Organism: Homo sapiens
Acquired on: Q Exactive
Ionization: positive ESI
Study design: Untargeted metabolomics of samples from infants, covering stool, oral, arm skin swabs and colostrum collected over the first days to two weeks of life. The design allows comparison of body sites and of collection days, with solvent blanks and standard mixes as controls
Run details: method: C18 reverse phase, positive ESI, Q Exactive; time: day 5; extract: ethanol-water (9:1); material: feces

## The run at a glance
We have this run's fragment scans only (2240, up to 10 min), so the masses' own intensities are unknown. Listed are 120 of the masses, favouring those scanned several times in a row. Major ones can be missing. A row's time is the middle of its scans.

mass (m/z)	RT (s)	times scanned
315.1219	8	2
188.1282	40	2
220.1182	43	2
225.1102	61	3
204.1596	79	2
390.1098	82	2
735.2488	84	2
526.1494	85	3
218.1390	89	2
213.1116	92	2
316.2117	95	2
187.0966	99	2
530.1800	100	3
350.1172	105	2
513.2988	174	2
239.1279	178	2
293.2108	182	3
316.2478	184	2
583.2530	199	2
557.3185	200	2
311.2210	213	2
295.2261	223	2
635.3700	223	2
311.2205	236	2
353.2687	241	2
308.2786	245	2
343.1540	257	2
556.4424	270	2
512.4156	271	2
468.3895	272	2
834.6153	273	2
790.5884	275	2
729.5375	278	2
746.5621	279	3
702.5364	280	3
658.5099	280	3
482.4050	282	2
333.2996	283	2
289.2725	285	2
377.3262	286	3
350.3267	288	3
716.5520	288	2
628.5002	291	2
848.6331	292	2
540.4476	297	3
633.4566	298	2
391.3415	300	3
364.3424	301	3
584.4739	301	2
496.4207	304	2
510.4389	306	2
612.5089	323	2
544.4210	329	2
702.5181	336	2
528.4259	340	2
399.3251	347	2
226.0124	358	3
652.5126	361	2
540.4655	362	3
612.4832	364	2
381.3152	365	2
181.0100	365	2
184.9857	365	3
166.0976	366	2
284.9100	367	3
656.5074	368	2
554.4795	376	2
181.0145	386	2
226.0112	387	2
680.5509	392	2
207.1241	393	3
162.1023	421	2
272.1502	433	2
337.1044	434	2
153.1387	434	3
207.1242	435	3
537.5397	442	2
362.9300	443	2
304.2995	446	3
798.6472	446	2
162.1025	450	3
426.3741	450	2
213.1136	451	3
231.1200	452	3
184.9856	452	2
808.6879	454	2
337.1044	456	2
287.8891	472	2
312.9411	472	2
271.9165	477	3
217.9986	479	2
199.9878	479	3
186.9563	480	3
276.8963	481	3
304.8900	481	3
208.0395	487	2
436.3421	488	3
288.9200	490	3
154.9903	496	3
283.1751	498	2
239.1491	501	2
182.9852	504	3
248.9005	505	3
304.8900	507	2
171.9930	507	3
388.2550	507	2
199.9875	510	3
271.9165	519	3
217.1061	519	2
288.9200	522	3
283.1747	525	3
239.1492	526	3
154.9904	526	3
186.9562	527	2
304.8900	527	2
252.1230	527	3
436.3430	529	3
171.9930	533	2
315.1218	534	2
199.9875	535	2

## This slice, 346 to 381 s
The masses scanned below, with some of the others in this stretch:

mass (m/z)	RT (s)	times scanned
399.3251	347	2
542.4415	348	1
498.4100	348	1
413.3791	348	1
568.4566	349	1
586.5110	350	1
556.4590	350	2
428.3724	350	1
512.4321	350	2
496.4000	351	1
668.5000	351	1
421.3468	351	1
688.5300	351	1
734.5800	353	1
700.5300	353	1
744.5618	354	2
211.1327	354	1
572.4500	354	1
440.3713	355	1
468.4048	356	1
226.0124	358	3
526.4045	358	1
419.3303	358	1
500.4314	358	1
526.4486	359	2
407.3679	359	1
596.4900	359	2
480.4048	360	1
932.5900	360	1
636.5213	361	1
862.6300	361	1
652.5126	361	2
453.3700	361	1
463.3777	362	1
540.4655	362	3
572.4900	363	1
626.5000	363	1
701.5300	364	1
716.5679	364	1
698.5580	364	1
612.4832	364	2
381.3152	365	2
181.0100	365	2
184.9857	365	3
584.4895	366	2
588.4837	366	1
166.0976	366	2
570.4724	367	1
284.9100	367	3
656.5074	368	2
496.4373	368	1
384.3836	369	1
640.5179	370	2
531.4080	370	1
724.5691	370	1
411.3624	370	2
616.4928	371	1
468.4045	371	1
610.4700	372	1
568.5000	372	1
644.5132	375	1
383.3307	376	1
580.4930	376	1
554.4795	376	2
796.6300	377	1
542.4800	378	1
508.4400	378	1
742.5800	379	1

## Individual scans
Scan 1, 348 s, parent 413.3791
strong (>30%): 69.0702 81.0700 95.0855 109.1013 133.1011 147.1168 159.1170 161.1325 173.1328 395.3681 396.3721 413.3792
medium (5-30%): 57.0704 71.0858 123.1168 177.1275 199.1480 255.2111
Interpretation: Level 3: related to the [M+H-H2O]+ ion of 7alpha-Hydroxycholesterol, CC(C)CCCC(C)C1CCC2C3C(O)C=C4CC(O)CCC4(C)C3CCC12C, with +C2H4 (+28.0313 Da). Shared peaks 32, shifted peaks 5. Ion formula C29H49O+. Treat the relationship as a lead only.
Peak formulas, by exact mass:
- 57.0704 = C4H9+
- 69.0702 = C5H9+
- 71.0858 = C5H11+
- 81.0700 = C6H9+
- 95.0855 = C7H11+
- 109.1013 = C8H13+
- 123.1168 = C9H15+
- 133.1011 = C10H13+
- 147.1168 = C11H15+
- 159.1170 = C12H15+
- 161.1325 = C12H17+
- 173.1328 = C13H17+
- 177.1275 = C12H17O+
- 199.1480 = C15H19+
- 255.2111 = C19H27+
- 395.3681 = C29H47+ (H2O lost)
- 413.3792 = C29H49O+ (precursor)

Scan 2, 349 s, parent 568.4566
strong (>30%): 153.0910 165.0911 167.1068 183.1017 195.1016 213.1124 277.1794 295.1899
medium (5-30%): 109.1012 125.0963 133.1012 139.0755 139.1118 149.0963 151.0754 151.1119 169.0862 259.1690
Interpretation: Ion C33H62NO6+, likely [M+NH4]+ of C33H58O6; structure open. (p = 0.97).
Peak formulas, by exact mass:
- 109.1012 = C8H13+
- 125.0963 = C8H13O+
- 133.1012 = C10H13+
- 139.0755 = C8H11O2+
- 139.1118 = C9H15O+
- 149.0963 = C10H13O+
- 151.0754 = C9H11O2+
- 151.1119 = C10H15O+
- 153.0910 = C9H13O2+
- 165.0911 = C10H13O2+
- 167.1068 = C10H15O2+
- 169.0862 = C9H13O3+
- 183.1017 = C10H15O3+
- 195.1016 = C11H15O3+
- 213.1124 = C11H17O4+
- 259.1690 = C17H23O2+
- 277.1794 = C17H25O3+
- 295.1899 = C17H27O4+

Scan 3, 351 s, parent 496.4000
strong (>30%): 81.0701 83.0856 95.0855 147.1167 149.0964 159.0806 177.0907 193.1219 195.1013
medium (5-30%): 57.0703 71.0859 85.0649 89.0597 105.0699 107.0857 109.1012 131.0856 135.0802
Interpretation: Ion C29H54NO5+, likely [M+NH4]+ of C29H50O5; structure open. (p = 0.95).
Peak formulas, by exact mass:
- 57.0703 = C4H9+
- 71.0859 = C5H11+
- 81.0701 = C6H9+
- 83.0856 = C6H11+
- 85.0649 = C5H9O+
- 95.0855 = C7H11+
- 105.0699 = C8H9+
- 107.0857 = C8H11+
- 109.1012 = C8H13+
- 131.0856 = C10H11+
- 135.0802 = C9H11O+
- 147.1167 = C11H15+
- 149.0964 = C10H13O+
- 159.0806 = C11H11O+
- 177.0907 = C11H13O2+
- 193.1219 = C12H17O2+
- 195.1013 = C11H15O3+

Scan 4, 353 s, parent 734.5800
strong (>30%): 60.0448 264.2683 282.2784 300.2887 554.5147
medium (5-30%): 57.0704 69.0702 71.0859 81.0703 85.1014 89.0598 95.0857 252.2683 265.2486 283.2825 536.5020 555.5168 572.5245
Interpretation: Ion C40H80NO10+, likely [M+H]+ of C40H79NO10; structure open. (p = 0.99).
Peak formulas, by exact mass:
- 57.0704 = C4H9+
- 60.0448 = C2H6NO+
- 69.0702 = C5H9+
- 71.0859 = C5H11+
- 81.0703 = C6H9+
- 85.1014 = C6H13+
- 95.0857 = C7H11+
- 252.2683 = C17H34N+
- 264.2683 = C18H34N+
- 282.2784 = C18H36NO+
- 300.2887 = C18H38NO2+
- 536.5020 = C34H66NO3+
- 554.5147 = C34H68NO4+
- 572.5245 = C34H70NO5+

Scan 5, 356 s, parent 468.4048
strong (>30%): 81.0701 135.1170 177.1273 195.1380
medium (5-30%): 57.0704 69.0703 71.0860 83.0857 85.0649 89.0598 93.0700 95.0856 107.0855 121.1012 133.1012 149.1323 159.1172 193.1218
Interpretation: Ion formula C28H54NO4+; adduct and structure open. (p = 0.93).
Peak formulas, by exact mass:
- 57.0704 = C4H9+
- 69.0703 = C5H9+
- 71.0860 = C5H11+
- 81.0701 = C6H9+
- 83.0857 = C6H11+
- 85.0649 = C5H9O+
- 93.0700 = C7H9+
- 95.0856 = C7H11+
- 107.0855 = C8H11+
- 121.1012 = C9H13+
- 133.1012 = C10H13+
- 135.1170 = C10H15+
- 149.1323 = C11H17+
- 159.1172 = C12H15+
- 177.1273 = C12H17O+
- 193.1218 = C12H17O2+
- 195.1380 = C12H19O2+

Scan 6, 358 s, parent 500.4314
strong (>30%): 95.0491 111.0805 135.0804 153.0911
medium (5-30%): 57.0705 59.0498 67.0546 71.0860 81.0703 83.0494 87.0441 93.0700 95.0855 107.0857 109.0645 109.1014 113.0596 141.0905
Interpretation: Formula only (level 4): ion C29H58NO5+; adduct uncertain.
Peak formulas, by exact mass:
- 57.0705 = C4H9+
- 59.0498 = C3H7O+
- 67.0546 = C5H7+
- 71.0860 = C5H11+
- 81.0703 = C6H9+
- 83.0494 = C5H7O+
- 87.0441 = C4H7O2+
- 93.0700 = C7H9+
- 95.0491 = C6H7O+
- 95.0855 = C7H11+
- 107.0857 = C8H11+
- 109.0645 = C7H9O+
- 109.1014 = C8H13+
- 111.0805 = C7H11O+
- 113.0596 = C6H9O2+
- 135.0804 = C9H11O+
- 141.0905 = C8H13O2+
- 153.0911 = C9H13O2+

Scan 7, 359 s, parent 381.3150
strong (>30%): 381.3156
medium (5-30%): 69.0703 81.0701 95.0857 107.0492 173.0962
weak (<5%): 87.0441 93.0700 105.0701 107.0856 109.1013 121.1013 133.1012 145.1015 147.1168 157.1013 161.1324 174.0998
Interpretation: Tentative composition C27H41O+. (p = 0.76).
Peak formulas, by exact mass:
- 69.0703 = C5H9+
- 81.0701 = C6H9+
- 93.0700 = C7H9+
- 95.0857 = C7H11+
- 105.0701 = C8H9+
- 107.0492 = C7H7O+
- 107.0856 = C8H11+
- 109.1013 = C8H13+
- 121.1013 = C9H13+
- 133.1012 = C10H13+
- 145.1015 = C11H13+
- 147.1168 = C11H15+
- 157.1013 = C12H13+
- 161.1324 = C12H17+
- 173.0962 = C12H13O+
- 381.3156 = C27H41O+ (precursor)

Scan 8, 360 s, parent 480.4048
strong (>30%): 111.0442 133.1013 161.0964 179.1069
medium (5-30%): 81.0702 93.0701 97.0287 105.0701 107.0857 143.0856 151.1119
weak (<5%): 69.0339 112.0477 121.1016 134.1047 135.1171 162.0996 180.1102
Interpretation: Ion C29H54NO4+, likely [M+NH4]+ of C29H50O4; structure open. (p = 0.98).
Peak formulas, by exact mass:
- 69.0339 = C4H5O+
- 81.0702 = C6H9+
- 93.0701 = C7H9+
- 97.0287 = C5H5O2+
- 105.0701 = C8H9+
- 107.0857 = C8H11+
- 111.0442 = C6H7O2+
- 133.1013 = C10H13+
- 135.1171 = C10H15+
- 143.0856 = C11H11+
- 151.1119 = C10H15O+
- 161.0964 = C11H13O+
- 179.1069 = C11H15O2+

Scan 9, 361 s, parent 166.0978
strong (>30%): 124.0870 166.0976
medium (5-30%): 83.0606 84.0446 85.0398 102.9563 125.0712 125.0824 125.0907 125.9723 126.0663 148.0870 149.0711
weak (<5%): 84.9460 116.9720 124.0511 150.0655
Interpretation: Ion C8H12N3O+, likely [M+H]+ of C8H11N3O; structure open. (p = 0.85).
Possible structures for C8H11N3O [M+H]+ (probability):
- N-(2,5-dimethylpyrimidin-4-yl)acetamide, CC(=O)Nc1nc(C)ncc1C (in silico), p=9%
- CC(=O)Nc1cnc(C)nc1C (in silico), p=4%
- CC(=O)Nc1nc(C)cnc1C (in silico), p=4%
- something else, p=83%
Peak formulas, by exact mass:
- 83.0606 = C4H7N2+ (C4H5NO lost)
- 84.0446 = C4H6NO+ (C4H6N2 lost)
- 85.0398 = C3H5N2O+ (C5H7N lost)
- 124.0870 = C6H10N3+ (C2H2O lost)
- 125.0712 = C6H9N2O+ (C2H3N lost)
- 126.0663 = C5H8N3O+ (C3H4 lost)
- 148.0870 = C8H10N3+ (H2O lost)
- 149.0711 = C8H9N2O+ (NH3 lost)
- 150.0655 = C7H8N3O+ (CH4 lost)
- 166.0976 = C8H12N3O+ (precursor)

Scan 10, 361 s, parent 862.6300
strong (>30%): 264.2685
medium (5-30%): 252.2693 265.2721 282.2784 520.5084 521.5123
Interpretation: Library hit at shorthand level: Hex2Cer 18:1;O2/16:0 | C46H87NO13 | [M+H]+. Double-bond positions are not determined. Class: dihexosylceramide.
Peak formulas, by exact mass:
- 252.2693 = C17H34N+
- 264.2685 = C18H34N+
- 282.2784 = C18H36NO+
- 520.5084 = C34H66NO2+

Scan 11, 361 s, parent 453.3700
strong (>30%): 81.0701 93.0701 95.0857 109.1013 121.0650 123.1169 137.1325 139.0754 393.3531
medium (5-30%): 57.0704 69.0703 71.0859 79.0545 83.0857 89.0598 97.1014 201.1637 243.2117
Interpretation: Ion formula C31H49O2+; adduct and structure open. (p = 1.00).
Peak formulas, by exact mass:
- 57.0704 = C4H9+
- 69.0703 = C5H9+
- 71.0859 = C5H11+
- 79.0545 = C6H7+
- 81.0701 = C6H9+
- 83.0857 = C6H11+
- 93.0701 = C7H9+
- 95.0857 = C7H11+
- 97.1014 = C7H13+
- 109.1013 = C8H13+
- 121.0650 = C8H9O+
- 123.1169 = C9H15+
- 137.1325 = C10H17+
- 139.0754 = C8H11O2+
- 201.1637 = C15H21+
- 243.2117 = C18H27+
- 393.3531 = C29H45+ (C2H4O2 lost)

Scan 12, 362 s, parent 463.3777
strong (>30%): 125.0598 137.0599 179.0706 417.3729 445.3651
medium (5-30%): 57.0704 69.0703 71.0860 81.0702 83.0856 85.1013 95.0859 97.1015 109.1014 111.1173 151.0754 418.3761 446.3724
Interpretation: Ion C29H51O4+, likely [M+H]+ of C29H50O4; structure open. (p = 0.92).
Possible structures for C29H50O4 [M+H]+ (probability):
- CC(=O)C12OC(C)(CCCC(C)CCCC(C)CCCC(C)C)CCC1(O)C(=O)C(C)=C2C, p=6%
- Alpha-Tocospiro A, CC(=O)C1(O)C(C)=C(C)C(=O)C12CCC(C)(CCCC(C)CCCC(C)CCCC(C)C)O2, p=6%
- CC1=C2CCC(C)(CCCC(C)CCCC(C)CCCC(C)C)OC23OC3(C)C(C)(O)C1=O, p=4%
- something else, p=84%
Peak formulas, by exact mass:
- 57.0704 = C4H9+
- 69.0703 = C5H9+
- 71.0860 = C5H11+
- 81.0702 = C6H9+
- 83.0856 = C6H11+
- 85.1013 = C6H13+
- 95.0859 = C7H11+
- 97.1015 = C7H13+
- 109.1014 = C8H13+
- 111.1173 = C8H15+
- 125.0598 = C7H9O2+
- 137.0599 = C8H9O2+
- 151.0754 = C9H11O2+
- 179.0706 = C10H11O3+
- 417.3729 = C28H49O2+ (CH2O2 lost)

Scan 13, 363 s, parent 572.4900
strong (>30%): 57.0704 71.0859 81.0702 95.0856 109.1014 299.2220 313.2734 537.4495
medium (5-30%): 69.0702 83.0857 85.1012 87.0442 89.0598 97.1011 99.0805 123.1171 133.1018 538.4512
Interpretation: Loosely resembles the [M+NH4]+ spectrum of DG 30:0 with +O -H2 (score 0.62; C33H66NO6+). Tentative formulas, best first: C33H66NO6+, score 0.68. If right, neutral C33H62O6, [M+NH4]+. If C33H66NO6+: fragments: 537.4495 C33H61O5+, 313.2734 C19H37O3+, 299.2220 C17H31O4+, 133.1018 C10H13+, 123.1171 C9H15+, 109.1014 C8H13+, 99.0805 C6H11O+, 97.1011 C7H13+, 95.0856 C7H11+, 87.0442 C4H7O2+, 85.1012 C6H13+, 83.0857 C6H11+, 81.0702 C6H9+, 71.0859 C5H11+, 69.0702 C5H9+, 57.0704 C4H9+.

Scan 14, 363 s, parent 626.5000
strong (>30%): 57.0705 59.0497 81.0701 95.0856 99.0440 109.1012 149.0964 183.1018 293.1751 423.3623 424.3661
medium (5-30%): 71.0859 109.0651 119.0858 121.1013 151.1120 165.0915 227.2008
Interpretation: Ion C36H68NO7+, likely [M+NH4]+ of C36H64O7; structure open. (p = 0.96). Likely class: Fatty Acyls.
Peak formulas, by exact mass:
- 57.0705 = C4H9+
- 59.0497 = C3H7O+
- 71.0859 = C5H11+
- 81.0701 = C6H9+
- 95.0856 = C7H11+
- 99.0440 = C5H7O2+
- 109.0651 = C7H9O+
- 109.1012 = C8H13+
- 119.0858 = C9H11+
- 121.1013 = C9H13+
- 149.0964 = C10H13O+
- 151.1120 = C10H15O+
- 165.0915 = C10H13O2+
- 183.1018 = C10H15O3+
- 227.2008 = C14H27O2+
- 293.1751 = C17H25O4+

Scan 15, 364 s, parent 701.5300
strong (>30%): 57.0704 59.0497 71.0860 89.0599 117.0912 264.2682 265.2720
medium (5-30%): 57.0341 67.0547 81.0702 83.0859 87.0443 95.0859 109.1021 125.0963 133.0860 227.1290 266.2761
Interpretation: Small ions: 133.0860 C6H13O3+, 125.0963 C8H13O+, 117.0912 C6H13O2+, 109.1021 C8H13+, 95.0859 C7H11+, 89.0599 C4H9O2+, 87.0443 C4H7O2+, 83.0859 C6H11+, 81.0702 C6H9+, 71.0860 C5H11+, 67.0547 C5H7+, 59.0497 C3H7O+, 57.0704 C4H9+, 57.0341 C3H5O+.

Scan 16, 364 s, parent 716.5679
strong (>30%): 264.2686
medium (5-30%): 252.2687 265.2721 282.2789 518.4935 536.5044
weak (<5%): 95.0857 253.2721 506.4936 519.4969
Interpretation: Probably HexCer 34:1;O3, C40H77NO9, as [M+H]+. (p = 0.73).
Peak formulas, by exact mass:
- 252.2687 = C17H34N+
- 264.2686 = C18H34N+
- 282.2789 = C18H36NO+
- 518.4935 = C34H64NO2+
- 536.5044 = C34H66NO3+

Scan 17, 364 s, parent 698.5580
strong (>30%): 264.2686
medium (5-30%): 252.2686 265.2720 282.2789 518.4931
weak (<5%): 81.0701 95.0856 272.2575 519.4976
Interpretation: Elutes with scan 16, and together they fit one molecule, C40H77NO9, as [M+H]+ there and [M+H-H2O]+ here. Without that clue: HexCer 18:1;O2/16:1, C40H75NO8, [M+H]+; hexosylceramide by its class-specific fragments.
Peak formulas, by exact mass:
- 81.0701 = C6H9+
- 252.2686 = C17H34N+
- 264.2686 = C18H34N+
- 282.2789 = C18H36NO+
- 518.4931 = C34H64NO2+

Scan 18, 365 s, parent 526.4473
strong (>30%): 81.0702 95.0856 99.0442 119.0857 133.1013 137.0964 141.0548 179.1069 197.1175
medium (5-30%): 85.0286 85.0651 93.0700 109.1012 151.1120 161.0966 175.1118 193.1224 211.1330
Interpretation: Tentative composition C31H60NO5+. (p = 0.56).
Peak formulas, by exact mass:
- 81.0702 = C6H9+
- 85.0286 = C4H5O2+
- 85.0651 = C5H9O+
- 93.0700 = C7H9+
- 95.0856 = C7H11+
- 99.0442 = C5H7O2+
- 109.1012 = C8H13+
- 119.0857 = C9H11+
- 133.1013 = C10H13+
- 137.0964 = C9H13O+
- 141.0548 = C7H9O3+
- 151.1120 = C10H15O+
- 161.0966 = C11H13O+
- 175.1118 = C12H15O+
- 179.1069 = C11H15O2+
- 193.1224 = C12H17O2+
- 197.1175 = C11H17O3+
- 211.1330 = C12H19O3+

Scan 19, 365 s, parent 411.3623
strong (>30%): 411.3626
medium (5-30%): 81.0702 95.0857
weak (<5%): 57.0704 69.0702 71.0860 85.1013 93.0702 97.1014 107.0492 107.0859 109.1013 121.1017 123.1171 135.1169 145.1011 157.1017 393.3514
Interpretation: Ion formula C29H47O+; adduct and structure open. (p = 1.00).
Peak formulas, by exact mass:
- 57.0704 = C4H9+
- 69.0702 = C5H9+
- 71.0860 = C5H11+
- 81.0702 = C6H9+
- 85.1013 = C6H13+
- 93.0702 = C7H9+
- 95.0857 = C7H11+
- 97.1014 = C7H13+
- 107.0492 = C7H7O+
- 107.0859 = C8H11+
- 109.1013 = C8H13+
- 121.1017 = C9H13+
- 123.1171 = C9H15+
- 135.1169 = C10H15+
- 145.1011 = C11H13+
- 157.1017 = C12H13+
- 393.3514 = C29H45+ (H2O lost)
- 411.3626 = C29H47O+ (precursor)

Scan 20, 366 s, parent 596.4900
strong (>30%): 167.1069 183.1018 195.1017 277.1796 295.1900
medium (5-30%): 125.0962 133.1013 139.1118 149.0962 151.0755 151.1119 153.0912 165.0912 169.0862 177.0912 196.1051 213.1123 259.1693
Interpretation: Ion C35H66NO6+, likely [M+NH4]+ of C35H62O6; structure open. (p = 0.95).
Peak formulas, by exact mass:
- 125.0962 = C8H13O+
- 133.1013 = C10H13+
- 139.1118 = C9H15O+
- 149.0962 = C10H13O+
- 151.0755 = C9H11O2+
- 151.1119 = C10H15O+
- 153.0912 = C9H13O2+
- 165.0912 = C10H13O2+
- 167.1069 = C10H15O2+
- 169.0862 = C9H13O3+
- 177.0912 = C11H13O2+
- 183.1018 = C10H15O3+
- 195.1017 = C11H15O3+
- 213.1123 = C11H17O4+
- 259.1693 = C17H23O2+
- 277.1796 = C17H25O3+
- 295.1900 = C17H27O4+

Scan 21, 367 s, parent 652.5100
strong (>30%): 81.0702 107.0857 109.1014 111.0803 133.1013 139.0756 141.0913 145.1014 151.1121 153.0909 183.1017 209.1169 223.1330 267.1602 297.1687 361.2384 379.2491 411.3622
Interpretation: Tentative composition C38H70NO7+. (p = 0.72).
Peak formulas, by exact mass:
- 81.0702 = C6H9+
- 107.0857 = C8H11+
- 109.1014 = C8H13+
- 111.0803 = C7H11O+
- 133.1013 = C10H13+
- 139.0756 = C8H11O2+
- 141.0913 = C8H13O2+
- 145.1014 = C11H13+
- 151.1121 = C10H15O+
- 153.0909 = C9H13O2+
- 183.1017 = C10H15O3+
- 209.1169 = C12H17O3+
- 223.1330 = C13H19O3+
- 267.1602 = C15H23O4+
- 297.1687 = C16H25O5+
- 379.2491 = C22H35O5+

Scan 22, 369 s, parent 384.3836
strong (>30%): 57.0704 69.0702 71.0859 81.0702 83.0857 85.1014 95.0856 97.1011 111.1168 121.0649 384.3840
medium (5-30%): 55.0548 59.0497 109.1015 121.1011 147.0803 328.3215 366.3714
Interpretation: Ion C24H50NO2+, likely [M+H]+ of C24H49NO2; structure open. (p = 0.76). Likely class: Fatty Acyls.
Peak formulas, by exact mass:
- 55.0548 = C4H7+
- 57.0704 = C4H9+
- 59.0497 = C3H7O+
- 69.0702 = C5H9+
- 71.0859 = C5H11+
- 81.0702 = C6H9+
- 83.0857 = C6H11+
- 85.1014 = C6H13+
- 95.0856 = C7H11+
- 97.1011 = C7H13+
- 109.1015 = C8H13+
- 111.1168 = C8H15+
- 121.1011 = C9H13+
- 328.3215 = C20H42NO2+ (C4H8 lost)
- 366.3714 = C24H48NO+ (H2O lost)
- 384.3840 = C24H50NO2+ (precursor)

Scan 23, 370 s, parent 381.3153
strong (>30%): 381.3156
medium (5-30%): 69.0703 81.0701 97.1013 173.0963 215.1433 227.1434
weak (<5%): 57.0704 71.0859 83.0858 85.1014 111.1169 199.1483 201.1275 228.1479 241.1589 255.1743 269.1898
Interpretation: Ion formula C27H41O+; adduct and structure open. (p = 0.91).
Peak formulas, by exact mass:
- 57.0704 = C4H9+
- 69.0703 = C5H9+
- 71.0859 = C5H11+
- 81.0701 = C6H9+
- 83.0858 = C6H11+
- 85.1014 = C6H13+
- 97.1013 = C7H13+
- 111.1169 = C8H15+
- 173.0963 = C12H13O+
- 199.1483 = C15H19+
- 201.1275 = C14H17O+
- 215.1433 = C15H19O+
- 227.1434 = C16H19O+
- 241.1589 = C17H21O+
- 255.1743 = C18H23O+
- 269.1898 = C19H25O+
- 381.3156 = C27H41O+ (precursor)

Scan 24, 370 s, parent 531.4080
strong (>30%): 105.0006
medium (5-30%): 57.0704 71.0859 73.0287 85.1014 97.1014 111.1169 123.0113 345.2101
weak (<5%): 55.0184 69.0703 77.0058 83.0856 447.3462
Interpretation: C30H58O5S, [M+H]+: C(CCCC)C(O)CCCCCCOC(=O)CCSCCC(=O)OCCCCCCCCCCCC or an isomer (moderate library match). The spectrum does not place double bonds or branches. Class: Organic acids and derivatives / Carboxylic acids and derivatives.
Peak formulas, by exact mass:
- 71.0859 = C5H11+
- 73.0287 = C3H5O2+
- 77.0058 = C2H5OS+
- 83.0856 = C6H11+
- 85.1014 = C6H13+
- 97.1014 = C7H13+
- 105.0006 = C3H5O2S+
- 111.1169 = C8H15+
- 123.0113 = C3H7O3S+
- 345.2101 = C18H33O4S+

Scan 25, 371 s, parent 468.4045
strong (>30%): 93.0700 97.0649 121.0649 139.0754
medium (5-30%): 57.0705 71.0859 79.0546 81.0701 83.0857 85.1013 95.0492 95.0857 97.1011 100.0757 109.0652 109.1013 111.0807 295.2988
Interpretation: Formula only (level 4): ion C28H54NO4+; adduct uncertain.
Peak formulas, by exact mass:
- 57.0705 = C4H9+
- 71.0859 = C5H11+
- 79.0546 = C6H7+
- 81.0701 = C6H9+
- 83.0857 = C6H11+
- 85.1013 = C6H13+
- 93.0700 = C7H9+
- 95.0492 = C6H7O+
- 95.0857 = C7H11+
- 97.0649 = C6H9O+
- 97.1011 = C7H13+
- 100.0757 = C5H10NO+
- 109.0652 = C7H9O+
- 109.1013 = C8H13+
- 111.0807 = C7H11O+
- 121.0649 = C8H9O+
- 139.0754 = C8H11O2+
- 295.2988 = C20H39O+

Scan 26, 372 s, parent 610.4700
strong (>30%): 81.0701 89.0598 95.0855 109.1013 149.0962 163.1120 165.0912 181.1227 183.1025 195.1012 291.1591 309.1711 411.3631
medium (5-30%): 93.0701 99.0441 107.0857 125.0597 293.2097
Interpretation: Small ions: 163.1120 C11H15O+, 149.0962 C10H13O+, 125.0597 C7H9O2+, 109.1013 C8H13+, 107.0857 C8H11+, 99.0441 C5H7O2+, 95.0855 C7H11+, 93.0701 C7H9+, 89.0598 C4H9O2+, 81.0701 C6H9+.

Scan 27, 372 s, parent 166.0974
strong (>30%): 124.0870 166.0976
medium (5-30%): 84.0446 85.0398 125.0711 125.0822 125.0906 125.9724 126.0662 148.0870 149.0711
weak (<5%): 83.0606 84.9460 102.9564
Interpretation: Ion formula C8H12N3O+; adduct and structure open. (p = 1.00).
Peak formulas, by exact mass:
- 84.0446 = C4H6NO+ (C4H6N2 lost)
- 85.0398 = C3H5N2O+ (C5H7N lost)
- 124.0870 = C6H10N3+ (C2H2O lost)
- 125.0711 = C6H9N2O+ (C2H3N lost)
- 126.0662 = C5H8N3O+ (C3H4 lost)
- 148.0870 = C8H10N3+ (H2O lost)
- 149.0711 = C8H9N2O+ (NH3 lost)
- 166.0976 = C8H12N3O+ (precursor)

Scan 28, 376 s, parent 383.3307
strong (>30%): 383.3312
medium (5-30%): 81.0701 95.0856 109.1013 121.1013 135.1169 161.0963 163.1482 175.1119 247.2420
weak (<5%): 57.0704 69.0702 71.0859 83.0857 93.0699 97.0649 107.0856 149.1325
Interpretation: Ion C27H43O+, likely [M+H]+ of C27H42O; structure open. (p = 0.82). Likely class: Steroids and steroid derivatives.
Possible structures for C27H42O [M+H]+ (probability):
- 3,5-cholestadien-7-one, CC(C)CCCC(C)C1CCC2C3C(=O)C=C4C=CCCC4(C)C3CCC12C, p=20%
- CC(C)CCCC(C)C1CCC2C3=CC=C4CC(=O)CCC4(C)C3CCC21C, p=18%
- something else, p=62%
Peak formulas, by exact mass:
- 57.0704 = C4H9+
- 69.0702 = C5H9+
- 71.0859 = C5H11+
- 81.0701 = C6H9+
- 83.0857 = C6H11+
- 93.0699 = C7H9+
- 95.0856 = C7H11+
- 97.0649 = C6H9O+
- 107.0856 = C8H11+
- 109.1013 = C8H13+
- 121.1013 = C9H13+
- 135.1169 = C10H15+
- 149.1325 = C11H17+
- 161.0963 = C11H13O+
- 163.1482 = C12H19+
- 175.1119 = C12H15O+
- 247.2420 = C18H31+
- 383.3312 = C27H43O+ (precursor)

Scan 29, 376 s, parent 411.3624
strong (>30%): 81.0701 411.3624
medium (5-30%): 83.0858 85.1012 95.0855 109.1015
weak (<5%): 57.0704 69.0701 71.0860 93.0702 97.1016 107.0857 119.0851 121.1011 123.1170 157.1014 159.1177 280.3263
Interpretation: Ion formula C29H47O+; adduct and structure open. (p = 1.00). Likely class: Steroids and steroid derivatives.
Peak formulas, by exact mass:
- 57.0704 = C4H9+
- 69.0701 = C5H9+
- 71.0860 = C5H11+
- 81.0701 = C6H9+
- 83.0858 = C6H11+
- 85.1012 = C6H13+
- 93.0702 = C7H9+
- 95.0855 = C7H11+
- 97.1016 = C7H13+
- 107.0857 = C8H11+
- 109.1015 = C8H13+
- 119.0851 = C9H11+
- 121.1011 = C9H13+
- 123.1170 = C9H15+
- 157.1014 = C12H13+
- 159.1177 = C12H15+
- 411.3624 = C29H47O+ (precursor)

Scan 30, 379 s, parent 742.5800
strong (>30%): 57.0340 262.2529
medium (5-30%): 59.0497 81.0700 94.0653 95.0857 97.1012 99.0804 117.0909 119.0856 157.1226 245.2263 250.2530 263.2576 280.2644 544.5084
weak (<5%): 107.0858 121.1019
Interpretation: Lipid HexCer 36:2;O3 (C42H79NO9, [M+H]+); chains and positions are not fixed. (p = 0.92).
Peak formulas, by exact mass:
- 57.0340 = C3H5O+
- 59.0497 = C3H7O+
- 81.0700 = C6H9+
- 94.0653 = C6H8N+
- 95.0857 = C7H11+
- 97.1012 = C7H13+
- 99.0804 = C6H11O+
- 117.0909 = C6H13O2+
- 119.0856 = C9H11+
- 121.1019 = C9H13+
- 157.1226 = C9H17O2+
- 245.2263 = C18H29+
- 250.2530 = C17H32N+
- 262.2529 = C18H32N+
- 280.2644 = C18H34NO+
- 544.5084 = C36H66NO2+

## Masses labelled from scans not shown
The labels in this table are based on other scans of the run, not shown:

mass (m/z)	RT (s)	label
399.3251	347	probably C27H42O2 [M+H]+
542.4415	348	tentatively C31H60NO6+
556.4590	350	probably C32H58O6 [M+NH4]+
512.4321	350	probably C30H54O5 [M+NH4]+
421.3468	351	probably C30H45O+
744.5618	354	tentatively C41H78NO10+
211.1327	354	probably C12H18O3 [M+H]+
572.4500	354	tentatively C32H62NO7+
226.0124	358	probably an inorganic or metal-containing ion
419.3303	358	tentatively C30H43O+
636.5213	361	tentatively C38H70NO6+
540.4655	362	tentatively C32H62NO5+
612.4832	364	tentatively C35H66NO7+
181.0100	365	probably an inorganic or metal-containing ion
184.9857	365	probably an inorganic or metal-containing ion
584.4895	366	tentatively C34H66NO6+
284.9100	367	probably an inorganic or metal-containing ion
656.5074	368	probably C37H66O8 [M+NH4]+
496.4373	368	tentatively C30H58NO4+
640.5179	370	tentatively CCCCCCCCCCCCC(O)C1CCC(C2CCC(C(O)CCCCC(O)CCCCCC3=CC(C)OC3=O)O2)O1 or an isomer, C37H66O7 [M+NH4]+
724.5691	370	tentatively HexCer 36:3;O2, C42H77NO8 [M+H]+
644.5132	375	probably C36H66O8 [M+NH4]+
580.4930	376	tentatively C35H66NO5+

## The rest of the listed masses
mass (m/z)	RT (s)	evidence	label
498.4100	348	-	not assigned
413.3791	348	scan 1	C29H49O+
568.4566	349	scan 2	probably C33H58O6 [M+NH4]+
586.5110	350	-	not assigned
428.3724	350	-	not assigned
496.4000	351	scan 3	probably C29H50O5 [M+NH4]+
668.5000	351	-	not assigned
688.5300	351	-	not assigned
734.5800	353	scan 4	probably C40H79NO10 [M+H]+
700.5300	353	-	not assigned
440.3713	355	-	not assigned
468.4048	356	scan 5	C28H54NO4+
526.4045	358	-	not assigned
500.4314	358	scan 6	C29H58NO5+
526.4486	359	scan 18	tentatively C31H60NO5+
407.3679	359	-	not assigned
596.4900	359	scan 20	probably C35H62O6 [M+NH4]+
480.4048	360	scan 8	probably C29H50O4 [M+NH4]+
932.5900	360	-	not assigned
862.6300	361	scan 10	putatively Hex2Cer 18:1;O2/16:0, C46H87NO13 [M+H]+
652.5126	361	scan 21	tentatively C38H70NO7+
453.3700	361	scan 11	C31H49O2+
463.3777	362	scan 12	probably C29H50O4 [M+H]+
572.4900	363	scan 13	not assigned
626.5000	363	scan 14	probably C36H64O7 [M+NH4]+
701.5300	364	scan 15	not assigned
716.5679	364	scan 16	likely HexCer 34:1;O3, C40H77NO9 [M+H]+
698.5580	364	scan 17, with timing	HexCer 18:1;O2/16:1, C40H75NO8 [M+H]+, though it may just be [M+H-H2O]+ of the molecule that gives 716.5679 (likely HexCer 34:1;O3)
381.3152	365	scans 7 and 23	tentatively C27H41O+
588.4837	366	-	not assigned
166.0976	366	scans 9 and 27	probably C8H11N3O [M+H]+
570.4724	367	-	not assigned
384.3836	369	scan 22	probably C24H49NO2 [M+H]+
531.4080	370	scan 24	tentatively CCCCCCCCCCCCOC(=O)CCSCCC(=O)OCCCCCCC(O)CCCCC or an isomer, C30H58O5S [M+H]+, usually a lab contaminant
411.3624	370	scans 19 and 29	C29H47O+
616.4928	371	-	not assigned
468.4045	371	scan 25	C28H54NO4+
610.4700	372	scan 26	not assigned
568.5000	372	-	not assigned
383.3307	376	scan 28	probably C27H42O [M+H]+
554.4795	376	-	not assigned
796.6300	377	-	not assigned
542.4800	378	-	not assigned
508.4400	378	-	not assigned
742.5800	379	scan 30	HexCer 36:2;O3, C42H79NO9 [M+H]+